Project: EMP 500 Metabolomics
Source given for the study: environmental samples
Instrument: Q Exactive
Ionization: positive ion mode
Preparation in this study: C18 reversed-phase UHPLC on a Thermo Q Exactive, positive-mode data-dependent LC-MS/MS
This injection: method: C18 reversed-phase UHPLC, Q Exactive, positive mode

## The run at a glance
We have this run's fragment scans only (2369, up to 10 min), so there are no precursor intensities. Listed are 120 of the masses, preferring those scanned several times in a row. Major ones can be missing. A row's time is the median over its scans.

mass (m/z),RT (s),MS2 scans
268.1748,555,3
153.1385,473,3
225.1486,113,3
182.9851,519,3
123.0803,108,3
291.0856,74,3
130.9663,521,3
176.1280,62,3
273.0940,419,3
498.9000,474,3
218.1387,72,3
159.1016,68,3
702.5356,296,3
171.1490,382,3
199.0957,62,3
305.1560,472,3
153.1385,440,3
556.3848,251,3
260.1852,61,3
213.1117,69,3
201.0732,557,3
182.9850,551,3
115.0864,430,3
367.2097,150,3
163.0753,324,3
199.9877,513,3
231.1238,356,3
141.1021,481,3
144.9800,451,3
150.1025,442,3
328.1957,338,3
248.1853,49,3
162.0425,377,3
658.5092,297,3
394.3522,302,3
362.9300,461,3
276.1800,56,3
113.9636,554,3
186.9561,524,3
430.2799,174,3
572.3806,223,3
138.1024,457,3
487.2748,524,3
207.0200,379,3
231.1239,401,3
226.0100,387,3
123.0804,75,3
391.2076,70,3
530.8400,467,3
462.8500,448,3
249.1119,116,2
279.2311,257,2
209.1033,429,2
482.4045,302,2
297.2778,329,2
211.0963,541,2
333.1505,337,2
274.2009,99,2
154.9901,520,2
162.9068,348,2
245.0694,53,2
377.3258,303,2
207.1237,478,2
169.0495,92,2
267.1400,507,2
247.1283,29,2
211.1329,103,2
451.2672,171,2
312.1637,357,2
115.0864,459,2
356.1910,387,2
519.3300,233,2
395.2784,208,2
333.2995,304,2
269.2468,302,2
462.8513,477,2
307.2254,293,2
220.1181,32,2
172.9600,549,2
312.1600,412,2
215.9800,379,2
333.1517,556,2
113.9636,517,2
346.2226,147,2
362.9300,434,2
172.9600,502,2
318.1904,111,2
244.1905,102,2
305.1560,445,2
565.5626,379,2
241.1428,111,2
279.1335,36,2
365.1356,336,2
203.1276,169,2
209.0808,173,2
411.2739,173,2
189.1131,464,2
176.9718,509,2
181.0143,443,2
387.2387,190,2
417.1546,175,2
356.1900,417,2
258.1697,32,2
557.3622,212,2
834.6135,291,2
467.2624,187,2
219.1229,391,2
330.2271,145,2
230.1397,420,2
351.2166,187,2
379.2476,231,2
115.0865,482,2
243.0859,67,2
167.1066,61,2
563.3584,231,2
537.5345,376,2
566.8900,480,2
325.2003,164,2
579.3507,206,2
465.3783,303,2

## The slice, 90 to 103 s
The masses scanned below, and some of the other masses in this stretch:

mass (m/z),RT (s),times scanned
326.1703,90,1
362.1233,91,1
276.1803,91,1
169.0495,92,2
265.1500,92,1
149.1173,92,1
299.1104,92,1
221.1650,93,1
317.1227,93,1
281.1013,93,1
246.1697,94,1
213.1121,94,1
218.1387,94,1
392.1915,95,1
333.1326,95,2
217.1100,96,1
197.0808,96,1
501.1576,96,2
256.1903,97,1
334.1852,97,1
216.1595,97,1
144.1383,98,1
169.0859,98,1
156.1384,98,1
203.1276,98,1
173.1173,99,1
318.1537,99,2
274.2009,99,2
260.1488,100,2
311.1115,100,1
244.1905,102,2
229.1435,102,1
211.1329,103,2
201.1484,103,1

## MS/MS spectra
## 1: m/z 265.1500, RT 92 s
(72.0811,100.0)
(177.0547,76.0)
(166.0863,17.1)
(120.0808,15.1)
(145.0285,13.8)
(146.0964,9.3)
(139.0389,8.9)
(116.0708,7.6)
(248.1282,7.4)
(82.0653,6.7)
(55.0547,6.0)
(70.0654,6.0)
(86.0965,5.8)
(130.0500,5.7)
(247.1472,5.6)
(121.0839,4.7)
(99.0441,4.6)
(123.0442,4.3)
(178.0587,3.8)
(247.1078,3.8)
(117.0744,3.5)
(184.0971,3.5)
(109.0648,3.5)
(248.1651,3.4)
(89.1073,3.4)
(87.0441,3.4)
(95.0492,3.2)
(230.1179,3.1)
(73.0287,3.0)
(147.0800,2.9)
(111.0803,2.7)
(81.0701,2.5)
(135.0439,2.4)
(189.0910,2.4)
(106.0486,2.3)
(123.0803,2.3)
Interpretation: Low-mass fragments fit 146.0964 C10H12N+, 130.0500 C5H8NO3+, 120.0808 C8H10N+, 116.0708 C5H10NO2+, 86.0965 C5H12N+, 82.0653 C5H8N+, 72.0811 C4H10N+, 70.0654 C4H8N+, 55.0547 C4H7+. Often a marker: 120.0808 (phenylalanine immonium); isomers are possible. No formula scored well. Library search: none.

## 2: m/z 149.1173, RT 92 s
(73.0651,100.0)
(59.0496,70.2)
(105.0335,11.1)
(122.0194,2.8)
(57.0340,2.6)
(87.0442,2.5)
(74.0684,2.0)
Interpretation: C7H17O3+; most likely C7H16O3 as [M+H]+. No structure assigned. Likely class: Organooxygen compounds.
Annotated peaks: 59.0496: C3H7O+ (loss of C4H10O2); 73.0651: C4H9O+ (loss of C3H8O2)

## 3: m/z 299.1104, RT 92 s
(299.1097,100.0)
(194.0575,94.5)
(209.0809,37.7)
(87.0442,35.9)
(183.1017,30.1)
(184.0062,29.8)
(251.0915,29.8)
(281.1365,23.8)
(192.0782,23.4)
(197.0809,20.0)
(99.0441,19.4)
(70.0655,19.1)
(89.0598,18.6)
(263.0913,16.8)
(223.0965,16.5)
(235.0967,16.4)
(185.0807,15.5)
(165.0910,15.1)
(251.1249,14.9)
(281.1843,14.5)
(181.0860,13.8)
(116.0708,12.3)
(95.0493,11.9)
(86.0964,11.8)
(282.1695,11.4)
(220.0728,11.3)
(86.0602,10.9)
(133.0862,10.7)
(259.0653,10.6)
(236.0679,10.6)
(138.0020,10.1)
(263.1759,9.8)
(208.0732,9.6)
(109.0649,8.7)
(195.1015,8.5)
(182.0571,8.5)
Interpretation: Low-mass fragments fit 133.0862 C6H13O3+, 116.0708 C5H10NO2+, 109.0649 C7H9O+, 99.0441 C5H7O2+, 95.0493 C6H7O+, 89.0598 C4H9O2+, 87.0442 C4H7O2+, 86.0964 C5H12N+, 86.0602 C4H8NO+, 70.0655 C4H8N+. Often a marker: 89.0598 (polyethylene glycol unit), 70.0655 (proline immonium); isomers are possible. No formula scored well. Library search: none.

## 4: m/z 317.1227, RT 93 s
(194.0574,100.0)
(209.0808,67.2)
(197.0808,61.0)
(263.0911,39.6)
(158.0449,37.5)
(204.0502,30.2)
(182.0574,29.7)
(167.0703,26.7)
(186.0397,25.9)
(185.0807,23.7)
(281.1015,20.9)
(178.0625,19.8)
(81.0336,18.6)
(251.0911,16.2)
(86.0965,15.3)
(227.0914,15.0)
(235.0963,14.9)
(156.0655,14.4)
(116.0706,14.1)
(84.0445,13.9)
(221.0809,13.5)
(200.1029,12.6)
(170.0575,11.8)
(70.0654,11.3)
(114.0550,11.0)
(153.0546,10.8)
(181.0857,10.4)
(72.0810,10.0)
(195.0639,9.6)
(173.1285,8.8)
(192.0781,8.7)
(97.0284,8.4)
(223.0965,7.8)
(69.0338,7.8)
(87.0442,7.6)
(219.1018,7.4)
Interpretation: Mass differences fit 2 H2O to 281.1015, 3 H2O to 263.0911, C5H8O4 to 185.0807. Low-mass fragments fit 156.0655 C7H10NO3+, 153.0546 C8H9O3+, 116.0706 C5H10NO2+, 114.0550 C5H8NO2+, 97.0284 C5H5O2+, 87.0442 C4H7O2+, 86.0965 C5H12N+, 84.0445 C4H6NO+, 81.0336 C5H5O+, 72.0810 C4H10N+, 70.0654 C4H8N+, 69.0338 C4H5O+. Often a marker: 86.0965 (leucine or isoleucine immonium); isomers are possible. No formula scored well. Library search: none.

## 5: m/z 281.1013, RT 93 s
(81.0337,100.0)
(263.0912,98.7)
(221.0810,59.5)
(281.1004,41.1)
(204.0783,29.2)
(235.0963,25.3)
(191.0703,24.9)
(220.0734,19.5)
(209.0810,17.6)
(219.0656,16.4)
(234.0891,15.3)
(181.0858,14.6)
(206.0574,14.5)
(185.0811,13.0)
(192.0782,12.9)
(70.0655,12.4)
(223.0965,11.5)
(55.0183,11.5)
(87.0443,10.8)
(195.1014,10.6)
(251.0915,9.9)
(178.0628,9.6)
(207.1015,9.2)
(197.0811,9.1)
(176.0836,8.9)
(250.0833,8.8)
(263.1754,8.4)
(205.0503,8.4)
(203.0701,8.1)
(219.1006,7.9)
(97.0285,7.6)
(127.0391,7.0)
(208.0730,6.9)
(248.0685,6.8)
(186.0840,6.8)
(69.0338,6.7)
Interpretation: Precursor ion composition C14H17O6+; no structure assigned.
Annotated peaks: 55.0183: C3H3O+; 69.0338: C4H5O+; 81.0337: C5H5O+; 87.0443: C4H7O2+; 97.0285: C5H5O2+; 127.0391: C6H7O3+; 181.0858: C10H13O3+; 185.0811: C9H13O4+ (loss of C5H4O2); 191.0703: C11H11O3+ (loss of C3H6O3); 192.0782: C11H12O3+•; 195.1014: C11H15O3+ (loss of C3H2O3); 197.0811: C10H13O4+ (loss of C4H4O2); 203.0701: C12H11O3+ (loss of C2H6O3); 204.0783: C12H12O3+•; 205.0503: C11H9O4+ (loss of C3H8O2); 206.0574: C11H10O4+•; 207.1015: C12H15O3+ (loss of C2H2O3); 209.0810: C11H13O4+ (loss of C3H4O2); 219.0656: C12H11O4+ (loss of C2H6O2); 219.1006: C13H15O3+ (loss of CH2O3); 220.0734: C12H12O4+•; 221.0810: C12H13O4+ (loss of C2H4O2); 223.0965: C12H15O4+ (loss of C2H2O2); 234.0891: C13H14O4+•; 235.0963: C13H15O4+ (loss of CH2O2); 251.0915: C13H15O5+ (loss of CH2O); 263.0912: C14H15O5+ (loss of H2O); 281.1004: precursor

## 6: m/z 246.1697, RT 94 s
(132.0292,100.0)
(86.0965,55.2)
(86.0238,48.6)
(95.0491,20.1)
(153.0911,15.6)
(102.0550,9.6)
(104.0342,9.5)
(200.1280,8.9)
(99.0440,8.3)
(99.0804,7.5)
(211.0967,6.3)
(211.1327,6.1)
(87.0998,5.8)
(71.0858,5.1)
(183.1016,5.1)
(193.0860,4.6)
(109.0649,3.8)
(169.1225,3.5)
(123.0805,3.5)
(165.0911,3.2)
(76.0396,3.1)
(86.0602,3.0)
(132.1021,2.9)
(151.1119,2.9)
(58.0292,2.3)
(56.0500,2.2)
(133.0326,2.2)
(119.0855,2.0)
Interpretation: Ion formula probably C12H24NO4+.
Annotated peaks: 71.0858: C5H11+; 86.0238: C3H4NO2+; 86.0965: C5H12N+; 95.0491: C6H7O+; 99.0440: C5H7O2+; 99.0804: C6H11O+; 102.0550: C4H8NO2+; 104.0342: C3H6NO3+; 132.0292: C4H6NO4+; 153.0911: C9H13O2+; 183.1016: C10H15O3+; 200.1280: C10H18NO3+ (loss of C2H6O); 211.1327: C12H19O3+ (loss of H2O + NH3)

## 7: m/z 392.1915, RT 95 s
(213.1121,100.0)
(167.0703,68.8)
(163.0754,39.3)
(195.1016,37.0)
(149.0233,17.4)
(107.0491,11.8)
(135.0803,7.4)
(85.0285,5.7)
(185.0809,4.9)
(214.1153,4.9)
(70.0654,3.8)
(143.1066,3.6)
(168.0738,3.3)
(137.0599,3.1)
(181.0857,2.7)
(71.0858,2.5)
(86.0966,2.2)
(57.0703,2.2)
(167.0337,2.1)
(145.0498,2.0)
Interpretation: Tentatively Dihydrosyringin, COc1cc(CCCO)cc(OC)c1OC1OC(CO)C(O)C(O)C1O or a related isomer (C17H26O9, [M+NH4]+). Likely class: Organooxygen compounds.
Annotated peaks: 85.0285: C4H5O2+; 107.0491: C7H7O+; 135.0803: C9H11O+; 149.0233: C8H5O3+; 163.0754: C10H11O2+; 167.0703: C9H11O3+; 185.0809: C9H13O4+; 195.1016: C11H15O3+; 213.1121: C11H17O4+

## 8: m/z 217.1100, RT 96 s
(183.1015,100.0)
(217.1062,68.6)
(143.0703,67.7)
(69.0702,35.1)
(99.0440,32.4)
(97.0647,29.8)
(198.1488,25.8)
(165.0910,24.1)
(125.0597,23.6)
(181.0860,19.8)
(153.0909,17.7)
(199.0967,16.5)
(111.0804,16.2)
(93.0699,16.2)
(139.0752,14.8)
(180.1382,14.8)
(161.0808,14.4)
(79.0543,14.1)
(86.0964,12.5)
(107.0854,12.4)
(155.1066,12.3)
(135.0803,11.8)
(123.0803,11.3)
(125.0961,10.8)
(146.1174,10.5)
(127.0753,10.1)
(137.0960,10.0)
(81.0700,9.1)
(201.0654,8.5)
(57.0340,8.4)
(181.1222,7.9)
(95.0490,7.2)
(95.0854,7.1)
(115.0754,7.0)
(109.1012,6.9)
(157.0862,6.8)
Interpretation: Low-mass fragments fit 137.0960 C9H13O+, 125.0961 C8H13O+, 111.0804 C7H11O+, 109.1012 C8H13+, 107.0854 C8H11+, 97.0647 C6H9O+, 95.0854 C7H11+, 93.0699 C7H9+, 86.0964 C5H12N+, 81.0700 C6H9+, 79.0543 C6H7+, 69.0702 C5H9+, 57.0340 C3H5O+. No formula scored well. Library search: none.

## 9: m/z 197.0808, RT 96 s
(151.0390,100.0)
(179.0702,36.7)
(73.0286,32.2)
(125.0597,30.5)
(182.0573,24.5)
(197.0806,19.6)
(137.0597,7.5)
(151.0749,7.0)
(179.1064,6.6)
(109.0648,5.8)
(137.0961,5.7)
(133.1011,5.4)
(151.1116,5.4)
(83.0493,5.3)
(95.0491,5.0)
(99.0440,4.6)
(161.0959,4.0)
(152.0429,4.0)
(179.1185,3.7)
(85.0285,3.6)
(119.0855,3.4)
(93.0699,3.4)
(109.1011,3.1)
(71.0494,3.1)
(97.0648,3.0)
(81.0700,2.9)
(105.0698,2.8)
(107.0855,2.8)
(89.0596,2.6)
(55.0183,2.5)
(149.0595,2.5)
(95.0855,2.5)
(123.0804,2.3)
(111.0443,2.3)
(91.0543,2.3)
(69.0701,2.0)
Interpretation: The ion is C10H13O4+. Likely class: Organooxygen compounds.
Annotated peaks: 73.0286: C3H5O2+; 83.0493: C5H7O+; 95.0491: C6H7O+; 99.0440: C5H7O2+ (loss of C5H6O2); 109.0648: C7H9O+ (loss of C3H4O3); 125.0597: C7H9O2+ (loss of C3H4O2); 137.0597: C8H9O2+ (loss of C2H4O2); 151.0390: C8H7O3+ (loss of C2H6O); 151.0749: C9H11O2+ (loss of CH2O2); 179.0702: C10H11O3+ (loss of H2O); 182.0573: C9H10O4+•; 197.0806: precursor

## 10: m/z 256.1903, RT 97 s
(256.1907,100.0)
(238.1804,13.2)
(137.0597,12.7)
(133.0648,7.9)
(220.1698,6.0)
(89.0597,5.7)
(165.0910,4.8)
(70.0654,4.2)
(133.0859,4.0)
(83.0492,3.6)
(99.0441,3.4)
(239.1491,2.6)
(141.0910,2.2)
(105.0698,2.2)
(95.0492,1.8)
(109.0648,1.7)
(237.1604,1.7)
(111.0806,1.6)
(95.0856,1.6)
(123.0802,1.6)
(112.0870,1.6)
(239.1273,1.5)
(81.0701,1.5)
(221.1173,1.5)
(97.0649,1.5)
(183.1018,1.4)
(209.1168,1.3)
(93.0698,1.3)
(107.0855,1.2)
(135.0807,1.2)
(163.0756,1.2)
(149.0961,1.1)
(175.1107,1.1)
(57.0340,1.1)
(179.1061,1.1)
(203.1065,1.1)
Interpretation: The ion is C14H26NO3+.
Annotated peaks: 57.0340: C3H5O+; 70.0654: C4H8N+; 81.0701: C6H9+; 83.0492: C5H7O+; 93.0698: C7H9+; 95.0492: C6H7O+; 95.0856: C7H11+; 97.0649: C6H9O+; 99.0441: C5H7O2+; 105.0698: C8H9+; 107.0855: C8H11+; 109.0648: C7H9O+; 111.0806: C7H11O+; 123.0802: C8H11O+; 133.0648: C9H9O+; 135.0807: C9H11O+; 137.0597: C8H9O2+; 141.0910: C8H13O2+; 179.1061: C11H15O2+; 183.1018: C10H15O3+ (loss of C4H11N); 220.1698: C14H22NO+ (loss of 2 H2O); 238.1804: C14H24NO2+ (loss of H2O); 256.1907: precursor

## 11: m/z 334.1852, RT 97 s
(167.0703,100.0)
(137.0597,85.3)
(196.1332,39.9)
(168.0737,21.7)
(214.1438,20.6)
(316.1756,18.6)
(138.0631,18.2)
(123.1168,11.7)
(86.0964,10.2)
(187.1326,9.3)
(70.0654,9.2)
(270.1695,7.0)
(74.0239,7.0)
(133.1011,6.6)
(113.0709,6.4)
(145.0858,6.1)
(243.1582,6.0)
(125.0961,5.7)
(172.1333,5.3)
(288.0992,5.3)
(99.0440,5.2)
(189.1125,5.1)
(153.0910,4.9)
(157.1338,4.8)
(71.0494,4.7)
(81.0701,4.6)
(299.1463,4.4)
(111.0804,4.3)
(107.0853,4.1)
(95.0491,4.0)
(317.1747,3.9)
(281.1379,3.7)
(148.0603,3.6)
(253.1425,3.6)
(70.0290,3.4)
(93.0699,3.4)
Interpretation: Ion formula probably C15H28NO7+.
Annotated peaks: 70.0654: C4H8N+; 71.0494: C4H7O+; 74.0239: C2H4NO2+; 81.0701: C6H9+; 86.0964: C5H12N+; 95.0491: C6H7O+; 99.0440: C5H7O2+; 107.0853: C8H11+; 111.0804: C7H11O+; 123.1168: C9H15+; 125.0961: C8H13O+; 133.1011: C10H13+; 137.0597: C8H9O2+; 145.0858: C7H13O3+; 153.0910: C9H13O2+; 167.0703: C9H11O3+; 172.1333: C9H18NO2+; 187.1326: C10H19O3+; 189.1125: C9H17O4+; 196.1332: C11H18NO2+; 214.1438: C11H20NO3+; 243.1582: C13H23O4+ (loss of C2H5NO3); 270.1695: C14H24NO4+ (loss of CH2O2 + H2O); 316.1756: C15H26NO6+ (loss of H2O)

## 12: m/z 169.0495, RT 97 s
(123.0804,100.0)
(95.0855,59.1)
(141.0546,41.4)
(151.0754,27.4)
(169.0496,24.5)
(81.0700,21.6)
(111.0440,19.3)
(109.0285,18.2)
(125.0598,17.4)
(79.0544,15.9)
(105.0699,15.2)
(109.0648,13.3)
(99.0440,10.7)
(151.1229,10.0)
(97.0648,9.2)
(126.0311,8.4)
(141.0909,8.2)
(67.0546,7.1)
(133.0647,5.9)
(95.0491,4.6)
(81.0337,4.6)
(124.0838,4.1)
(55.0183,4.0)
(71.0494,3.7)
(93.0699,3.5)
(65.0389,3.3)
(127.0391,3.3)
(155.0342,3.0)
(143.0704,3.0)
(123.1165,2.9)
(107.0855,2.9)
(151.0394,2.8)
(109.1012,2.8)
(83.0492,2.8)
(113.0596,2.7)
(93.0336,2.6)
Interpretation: C8H9O4+; most likely C8H8O4 as [M+H]+. No structure assigned.

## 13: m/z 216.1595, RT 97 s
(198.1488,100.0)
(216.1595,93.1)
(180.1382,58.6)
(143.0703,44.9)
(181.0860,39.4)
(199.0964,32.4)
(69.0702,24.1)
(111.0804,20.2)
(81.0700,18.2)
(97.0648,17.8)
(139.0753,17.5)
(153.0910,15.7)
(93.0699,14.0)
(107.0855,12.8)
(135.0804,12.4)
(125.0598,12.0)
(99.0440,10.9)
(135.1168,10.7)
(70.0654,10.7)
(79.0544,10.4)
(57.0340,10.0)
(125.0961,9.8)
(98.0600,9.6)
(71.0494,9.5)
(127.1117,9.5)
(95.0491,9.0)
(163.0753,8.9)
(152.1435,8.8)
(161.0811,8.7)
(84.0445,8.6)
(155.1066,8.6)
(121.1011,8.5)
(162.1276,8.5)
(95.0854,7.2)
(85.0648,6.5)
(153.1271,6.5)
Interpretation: C11H22NO3+; most likely C11H21NO3 as [M+H]+. No structure assigned.
Annotated peaks: 57.0340: C3H5O+; 69.0702: C5H9+; 70.0654: C4H8N+; 71.0494: C4H7O+; 79.0544: C6H7+; 81.0700: C6H9+; 84.0445: C4H6NO+; 85.0648: C5H9O+; 93.0699: C7H9+; 95.0491: C6H7O+; 95.0854: C7H11+; 97.0648: C6H9O+; 98.0600: C5H8NO+; 99.0440: C5H7O2+; 107.0855: C8H11+; 111.0804: C7H11O+; 121.1011: C9H13+; 125.0961: C8H13O+ (loss of C3H9NO2); 127.1117: C8H15O+ (loss of C3H7NO2); 135.0804: C9H11O+; 135.1168: C10H15+; 139.0753: C8H11O2+; 143.0703: C7H11O3+ (loss of C4H11N); 152.1435: C10H18N+ (loss of CH2O2 + H2O); 153.0910: C9H13O2+; 153.1271: C10H17O+ (loss of CH5NO2); 155.1066: C9H15O2+ (loss of C2H7NO); 162.1276: C11H16N+ (loss of 3 H2O); 180.1382: C11H18NO+ (loss of 2 H2O); 198.1488: C11H20NO2+ (loss of H2O); 216.1595: precursor

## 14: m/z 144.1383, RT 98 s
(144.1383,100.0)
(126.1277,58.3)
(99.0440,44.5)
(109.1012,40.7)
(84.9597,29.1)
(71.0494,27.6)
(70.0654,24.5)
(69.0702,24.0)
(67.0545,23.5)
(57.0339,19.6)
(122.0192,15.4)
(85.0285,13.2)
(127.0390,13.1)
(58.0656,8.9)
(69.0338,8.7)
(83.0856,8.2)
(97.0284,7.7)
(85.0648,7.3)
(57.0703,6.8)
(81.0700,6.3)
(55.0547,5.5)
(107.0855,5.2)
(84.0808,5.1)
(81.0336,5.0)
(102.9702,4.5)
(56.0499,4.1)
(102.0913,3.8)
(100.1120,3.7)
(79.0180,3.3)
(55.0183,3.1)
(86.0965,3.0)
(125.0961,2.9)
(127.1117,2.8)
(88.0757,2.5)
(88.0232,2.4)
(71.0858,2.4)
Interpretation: C8H18NO+; most likely C8H17NO as [M+H]+. No structure assigned.
Annotated peaks: 55.0183: C3H3O+; 55.0547: C4H7+ (loss of C4H11NO); 56.0499: C3H6N+ (loss of C5H12O); 57.0339: C3H5O+ (loss of C5H13N); 57.0703: C4H9+ (loss of C4H9NO); 58.0656: C3H8N+ (loss of C5H10O); 67.0545: C5H7+; 69.0338: C4H5O+; 69.0702: C5H9+ (loss of C3H9NO); 70.0654: C4H8N+ (loss of C4H10O); 71.0494: C4H7O+ (loss of C4H11N); 71.0858: C5H11+ (loss of C3H7NO); 81.0700: C6H9+; 83.0856: C6H11+ (loss of C2H7NO); 84.0808: C5H10N+ (loss of C3H8O); 85.0648: C5H9O+ (loss of C3H9N); 86.0965: C5H12N+ (loss of C3H6O); 88.0757: C4H10NO+ (loss of C4H8); 100.1120: C6H14N+ (loss of C2H4O); 102.0913: C5H12NO+ (loss of C3H6); 109.1012: C8H13+ (loss of H2O + NH3); 126.1277: C8H16N+ (loss of H2O); 127.1117: C8H15O+ (loss of NH3); 144.1383: precursor

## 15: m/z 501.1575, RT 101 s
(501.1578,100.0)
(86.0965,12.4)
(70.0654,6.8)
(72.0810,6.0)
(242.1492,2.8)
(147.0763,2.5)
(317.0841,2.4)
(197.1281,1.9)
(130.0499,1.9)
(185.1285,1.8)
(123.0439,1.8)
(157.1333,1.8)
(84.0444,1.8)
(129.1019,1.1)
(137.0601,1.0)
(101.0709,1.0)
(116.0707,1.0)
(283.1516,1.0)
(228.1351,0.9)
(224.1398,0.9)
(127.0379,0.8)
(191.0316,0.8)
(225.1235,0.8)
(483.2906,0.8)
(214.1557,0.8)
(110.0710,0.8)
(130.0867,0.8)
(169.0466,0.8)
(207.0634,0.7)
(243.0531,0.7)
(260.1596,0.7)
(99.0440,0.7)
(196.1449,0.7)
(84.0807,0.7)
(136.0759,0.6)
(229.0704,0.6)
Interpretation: Low-mass fragments fit 147.0763 C5H11N2O3+, 137.0601 C8H9O2+, 136.0759 C8H10NO+, 130.0867 C6H12NO2+, 130.0499 C5H8NO3+, 116.0707 C5H10NO2+, 110.0710 C5H8N3+, 101.0709 C4H9N2O+, 99.0440 C5H7O2+, 86.0965 C5H12N+, 84.0807 C5H10N+, 84.0444 C4H6NO+, 72.0810 C4H10N+, 70.0654 C4H8N+. Often a marker: 86.0965 (leucine or isoleucine immonium), 70.0654 (proline immonium); isomers are possible. No formula scored well. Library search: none.

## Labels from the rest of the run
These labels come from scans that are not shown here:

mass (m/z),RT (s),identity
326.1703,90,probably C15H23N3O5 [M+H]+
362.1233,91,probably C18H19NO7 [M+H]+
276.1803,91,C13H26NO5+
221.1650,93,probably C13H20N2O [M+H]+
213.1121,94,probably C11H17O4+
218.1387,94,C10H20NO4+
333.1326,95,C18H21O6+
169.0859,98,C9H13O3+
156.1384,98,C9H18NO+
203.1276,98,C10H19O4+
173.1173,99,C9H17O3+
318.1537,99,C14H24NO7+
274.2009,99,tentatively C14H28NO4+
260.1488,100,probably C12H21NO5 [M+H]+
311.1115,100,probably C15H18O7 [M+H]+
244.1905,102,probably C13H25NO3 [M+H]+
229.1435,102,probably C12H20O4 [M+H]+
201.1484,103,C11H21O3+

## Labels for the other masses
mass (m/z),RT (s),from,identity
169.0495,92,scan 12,probably C8H8O4 [M+H]+
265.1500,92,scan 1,not assigned
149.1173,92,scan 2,probably C7H16O3 [M+H]+
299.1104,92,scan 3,not assigned
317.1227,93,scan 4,not assigned
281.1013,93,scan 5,C14H17O6+
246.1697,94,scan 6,tentatively C12H24NO4+
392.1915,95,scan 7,"tentatively Dihydrosyringin or an isomer, C17H26O9 [M+NH4]+"
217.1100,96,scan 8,not assigned
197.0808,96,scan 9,C10H13O4+
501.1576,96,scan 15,not assigned
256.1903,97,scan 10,C14H26NO3+
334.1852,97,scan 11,tentatively C15H28NO7+
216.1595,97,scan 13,probably C11H21NO3 [M+H]+
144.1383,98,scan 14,probably C8H17NO [M+H]+
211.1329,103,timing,probably [M+H-H2O]+ of the molecule that gives 229.1435 (C12H20O4)

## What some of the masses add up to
- At 102 s, 2 masses probably come from one molecule, C12H20O4: 229.1435 [M+H]+ and 211.1329 [M+H-H2O]+.